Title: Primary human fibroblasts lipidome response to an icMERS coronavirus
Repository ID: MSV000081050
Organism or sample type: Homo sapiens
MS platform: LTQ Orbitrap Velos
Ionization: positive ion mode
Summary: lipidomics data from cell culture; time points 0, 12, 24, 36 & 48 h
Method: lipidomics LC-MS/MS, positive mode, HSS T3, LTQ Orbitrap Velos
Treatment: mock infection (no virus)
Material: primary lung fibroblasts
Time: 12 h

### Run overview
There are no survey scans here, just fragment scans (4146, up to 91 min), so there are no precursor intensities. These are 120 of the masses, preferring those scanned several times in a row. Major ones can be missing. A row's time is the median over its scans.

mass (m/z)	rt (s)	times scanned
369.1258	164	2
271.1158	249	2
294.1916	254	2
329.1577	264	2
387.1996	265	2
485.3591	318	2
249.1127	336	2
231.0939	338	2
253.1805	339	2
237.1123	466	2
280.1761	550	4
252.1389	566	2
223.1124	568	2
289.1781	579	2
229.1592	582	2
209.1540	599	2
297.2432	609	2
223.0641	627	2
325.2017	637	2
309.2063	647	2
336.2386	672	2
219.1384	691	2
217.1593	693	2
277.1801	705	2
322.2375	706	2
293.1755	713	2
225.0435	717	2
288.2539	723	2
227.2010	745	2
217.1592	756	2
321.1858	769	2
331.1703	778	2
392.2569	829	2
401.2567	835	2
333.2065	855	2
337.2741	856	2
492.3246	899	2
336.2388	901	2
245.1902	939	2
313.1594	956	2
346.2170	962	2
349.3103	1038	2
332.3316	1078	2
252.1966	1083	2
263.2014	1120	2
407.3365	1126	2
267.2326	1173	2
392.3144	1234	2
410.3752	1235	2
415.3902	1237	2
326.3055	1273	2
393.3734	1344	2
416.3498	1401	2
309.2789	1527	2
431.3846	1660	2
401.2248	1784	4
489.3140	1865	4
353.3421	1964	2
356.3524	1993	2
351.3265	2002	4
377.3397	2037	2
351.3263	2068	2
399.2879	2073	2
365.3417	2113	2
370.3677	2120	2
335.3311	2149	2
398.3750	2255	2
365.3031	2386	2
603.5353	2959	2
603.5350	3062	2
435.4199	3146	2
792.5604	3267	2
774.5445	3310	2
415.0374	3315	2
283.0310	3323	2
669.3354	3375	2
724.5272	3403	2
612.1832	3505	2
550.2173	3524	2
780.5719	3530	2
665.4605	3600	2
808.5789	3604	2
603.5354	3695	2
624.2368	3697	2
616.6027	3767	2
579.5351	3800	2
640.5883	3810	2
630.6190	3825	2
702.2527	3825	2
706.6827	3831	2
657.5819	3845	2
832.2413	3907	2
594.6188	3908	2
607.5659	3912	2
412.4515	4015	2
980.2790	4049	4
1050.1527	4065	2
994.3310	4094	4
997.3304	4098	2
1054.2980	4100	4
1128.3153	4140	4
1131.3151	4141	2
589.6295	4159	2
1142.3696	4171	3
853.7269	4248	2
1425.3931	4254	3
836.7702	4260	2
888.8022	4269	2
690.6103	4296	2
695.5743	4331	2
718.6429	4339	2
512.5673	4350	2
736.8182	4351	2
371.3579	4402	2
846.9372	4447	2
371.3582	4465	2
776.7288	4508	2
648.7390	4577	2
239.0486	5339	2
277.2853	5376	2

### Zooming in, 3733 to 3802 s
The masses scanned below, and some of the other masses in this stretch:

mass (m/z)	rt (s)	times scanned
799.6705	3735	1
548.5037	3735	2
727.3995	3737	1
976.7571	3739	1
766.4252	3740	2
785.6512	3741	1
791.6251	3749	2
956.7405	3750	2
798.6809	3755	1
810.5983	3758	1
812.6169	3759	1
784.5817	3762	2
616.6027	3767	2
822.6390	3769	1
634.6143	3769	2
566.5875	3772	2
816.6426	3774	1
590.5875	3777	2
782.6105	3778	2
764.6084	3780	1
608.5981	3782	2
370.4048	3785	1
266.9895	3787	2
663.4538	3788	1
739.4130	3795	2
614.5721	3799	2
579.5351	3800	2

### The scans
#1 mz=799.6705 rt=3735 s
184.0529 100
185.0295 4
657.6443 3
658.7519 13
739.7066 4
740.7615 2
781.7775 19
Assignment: Probably PE-Cer 44:2;O2, C46H91N2O6P, as [M+H]+. This scan alone may not settle the call.

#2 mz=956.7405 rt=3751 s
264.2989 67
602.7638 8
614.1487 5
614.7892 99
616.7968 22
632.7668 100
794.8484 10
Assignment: Ion formula C54H102NO12+; adduct and structure open. This scan alone may not settle the call. Much of the strong signal is not assigned to this ion.

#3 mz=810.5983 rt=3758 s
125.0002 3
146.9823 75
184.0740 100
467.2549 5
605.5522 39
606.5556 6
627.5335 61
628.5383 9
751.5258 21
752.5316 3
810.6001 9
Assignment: Ion formula C44H86NNaO8P+; adduct and structure open. This scan alone may not settle the call.
Peaks:
  m/z 146.9823 C2H5NaO4P+
  m/z 467.2549 C23H41NaO6P+
  m/z 605.5522 C39H73O4+
  m/z 751.5258 C41H77NaO8P+ (C3H9N lost)
  m/z 810.6001 precursor

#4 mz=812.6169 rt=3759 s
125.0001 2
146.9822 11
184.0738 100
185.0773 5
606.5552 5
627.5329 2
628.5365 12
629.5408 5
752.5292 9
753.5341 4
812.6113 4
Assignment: C46H87NO8P+; most likely C46H86NO8P as [M+H]+. No structure assigned. Likely class: Glycerophospholipids.
Peaks:
  m/z 184.0738 C5H15NO4P+
  m/z 812.6113 precursor

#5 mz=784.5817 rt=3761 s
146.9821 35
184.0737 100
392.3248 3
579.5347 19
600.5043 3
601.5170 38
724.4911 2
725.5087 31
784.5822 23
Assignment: Tentative composition C42H84NNaO8P+.
Peaks:
  m/z 146.9821 C2H5NaO4P+
  m/z 725.5087 C39H75NaO8P+ (C3H9N lost)
  m/z 784.5822 precursor

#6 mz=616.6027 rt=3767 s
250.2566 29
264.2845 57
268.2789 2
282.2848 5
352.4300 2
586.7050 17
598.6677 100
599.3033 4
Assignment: Ion formula C41H78NO2+; adduct and structure open. This scan alone may not settle the call. Much of the strong signal is not assigned to this ion.

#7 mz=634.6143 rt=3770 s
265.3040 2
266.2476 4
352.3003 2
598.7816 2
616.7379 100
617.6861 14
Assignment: Likely inorganic or metal-containing ion.

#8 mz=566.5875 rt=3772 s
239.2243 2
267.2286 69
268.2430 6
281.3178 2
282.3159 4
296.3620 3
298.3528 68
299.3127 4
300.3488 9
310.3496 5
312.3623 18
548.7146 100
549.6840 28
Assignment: Ion formula C37H76NO2+; adduct and structure open. This scan alone may not settle the call. Much of the strong signal is not assigned to this ion.

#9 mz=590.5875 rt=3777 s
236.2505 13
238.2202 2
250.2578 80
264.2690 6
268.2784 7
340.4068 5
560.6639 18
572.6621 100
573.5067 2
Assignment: Tentative composition C39H76NO2+. This scan alone may not settle the call. Much of the strong signal is not assigned to this ion.

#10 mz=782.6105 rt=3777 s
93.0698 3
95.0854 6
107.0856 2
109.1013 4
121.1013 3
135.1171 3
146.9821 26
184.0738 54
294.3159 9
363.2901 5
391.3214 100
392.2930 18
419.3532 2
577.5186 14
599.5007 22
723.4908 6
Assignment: Tentative composition C45H85NO7P+.
Peaks:
  m/z 95.0854 C7H11+
  m/z 184.0738 C5H15NO4P+
  m/z 294.3159 C20H40N+
  m/z 363.2901 C23H39O3+
  m/z 391.3214 C25H43O3+
  m/z 392.2930 C20H43NO4P+
  m/z 577.5186 C37H69O4+

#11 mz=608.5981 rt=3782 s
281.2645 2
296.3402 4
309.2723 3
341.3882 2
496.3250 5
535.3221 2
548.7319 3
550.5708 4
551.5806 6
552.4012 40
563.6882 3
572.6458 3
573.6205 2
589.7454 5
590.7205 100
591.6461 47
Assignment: Tentative composition C39H78NO3+. Another ion of the same compound would help confirm this. Much of the strong signal is not assigned to this ion.

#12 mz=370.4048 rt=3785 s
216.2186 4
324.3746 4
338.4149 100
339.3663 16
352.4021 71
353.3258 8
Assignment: Ion formula C24H52NO+; adduct and structure open. This scan alone may not settle the call. Much of the strong signal is not assigned to this ion.

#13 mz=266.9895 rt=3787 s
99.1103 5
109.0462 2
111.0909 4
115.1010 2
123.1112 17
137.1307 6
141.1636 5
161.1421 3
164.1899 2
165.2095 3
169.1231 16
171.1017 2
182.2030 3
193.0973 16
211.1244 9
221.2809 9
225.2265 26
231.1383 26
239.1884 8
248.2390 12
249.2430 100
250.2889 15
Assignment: Likely inorganic or metal-containing ion. This scan alone may not settle the call.

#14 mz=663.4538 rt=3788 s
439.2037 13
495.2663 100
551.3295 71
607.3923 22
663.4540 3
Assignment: [M+H]+ of C42H63O4P, probably Tris(2,4-di-tert-butylphenyl)phosphate, CC(C)(C)c1ccc(OP(=O)(Oc2ccc(C(C)(C)C)cc2C(C)(C)C)Oc2ccc(C(C)(C)C)cc2C(C)(C)C)c(C(C)(C)C)c1. Likely class: Organic phosphoric acids and derivatives.
Peaks:
  m/z 439.2037 C26H32O4P+
  m/z 495.2663 C30H40O4P+
  m/z 551.3295 C34H48O4P+
  m/z 607.3923 C38H56O4P+ (C4H8 lost)
  m/z 663.4540 precursor
Structure candidates for C42H63O4P [M+H]+, most likely first:
  Tris(2,4-di-tert-butylphenyl)phosphate, CC(C)(C)c1ccc(OP(=O)(Oc2ccc(C(C)(C)C)cc2C(C)(C)C)Oc2ccc(C(C)(C)C)cc2C(C)(C)C)c(C(C)(C)C)c1 0.80
  tris(3,5-ditert-butylphenyl) phosphate, CC(C)(C)c1cc(OP(=O)(Oc2cc(C(C)(C)C)cc(C(C)(C)C)c2)Oc2cc(C(C)(C)C)cc(C(C)(C)C)c2)cc(C(C)(C)C)c1 0.04
  not listed 0.16

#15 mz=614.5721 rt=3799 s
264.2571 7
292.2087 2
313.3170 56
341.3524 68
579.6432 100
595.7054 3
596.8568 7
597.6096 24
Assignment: Tentative composition C37H76NO5+. This scan alone may not settle the call. Much of the strong signal is not assigned to this ion.

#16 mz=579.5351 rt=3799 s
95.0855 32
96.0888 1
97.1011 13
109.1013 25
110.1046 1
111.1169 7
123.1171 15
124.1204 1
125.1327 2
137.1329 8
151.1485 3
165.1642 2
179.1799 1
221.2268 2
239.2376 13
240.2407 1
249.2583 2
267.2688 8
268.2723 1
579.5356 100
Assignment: Tentative composition C37H71O4+.
Peaks:
  m/z 95.0855 C7H11+
  m/z 97.1011 C7H13+
  m/z 109.1013 C8H13+
  m/z 111.1169 C8H15+
  m/z 123.1171 C9H15+
  m/z 125.1327 C9H17+
  m/z 137.1329 C10H17+
  m/z 151.1485 C11H19+
  m/z 165.1642 C12H21+
  m/z 221.2268 C16H29+
  m/z 239.2376 C16H31O+
  m/z 249.2583 C18H33+
  m/z 267.2688 C18H35O+
  m/z 579.5356 precursor

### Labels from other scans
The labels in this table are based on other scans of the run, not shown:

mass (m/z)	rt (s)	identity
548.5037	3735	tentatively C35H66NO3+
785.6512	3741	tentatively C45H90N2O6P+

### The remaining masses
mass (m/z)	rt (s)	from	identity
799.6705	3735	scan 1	likely PE-Cer 44:2;O2, C46H91N2O6P [M+H]+
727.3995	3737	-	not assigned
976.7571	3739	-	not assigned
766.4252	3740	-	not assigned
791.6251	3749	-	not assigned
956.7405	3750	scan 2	probably C54H102NO12+ (the spectrum may be mixed)
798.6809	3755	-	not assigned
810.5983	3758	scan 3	probably C44H86NNaO8P+
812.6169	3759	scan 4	probably C46H86NO8P [M+H]+
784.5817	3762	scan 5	tentatively C42H84NNaO8P+
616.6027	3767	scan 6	probably C41H78NO2+ (the spectrum may be mixed)
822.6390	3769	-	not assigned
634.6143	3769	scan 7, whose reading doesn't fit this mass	not assigned
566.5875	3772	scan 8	probably C37H76NO2+ (the spectrum may be mixed)
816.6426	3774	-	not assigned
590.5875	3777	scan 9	tentatively C39H76NO2+ (the spectrum may be mixed)
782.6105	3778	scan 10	tentatively C45H85NO7P+
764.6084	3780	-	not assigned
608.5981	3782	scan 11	tentatively C39H78NO3+ (the spectrum may be mixed)
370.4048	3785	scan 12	probably C24H52NO+ (the spectrum may be mixed)
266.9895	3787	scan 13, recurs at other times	probably an inorganic or metal-containing ion (perhaps background, or a peak's tail)
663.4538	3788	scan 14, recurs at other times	likely Tris(2,4-di-tert-butylphenyl)phosphate, C42H63O4P [M+H]+, usually a lab contaminant (perhaps background, or a peak's tail)
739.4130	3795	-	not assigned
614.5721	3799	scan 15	tentatively C37H76NO5+ (the spectrum may be mixed)
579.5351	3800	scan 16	tentatively C37H71O4+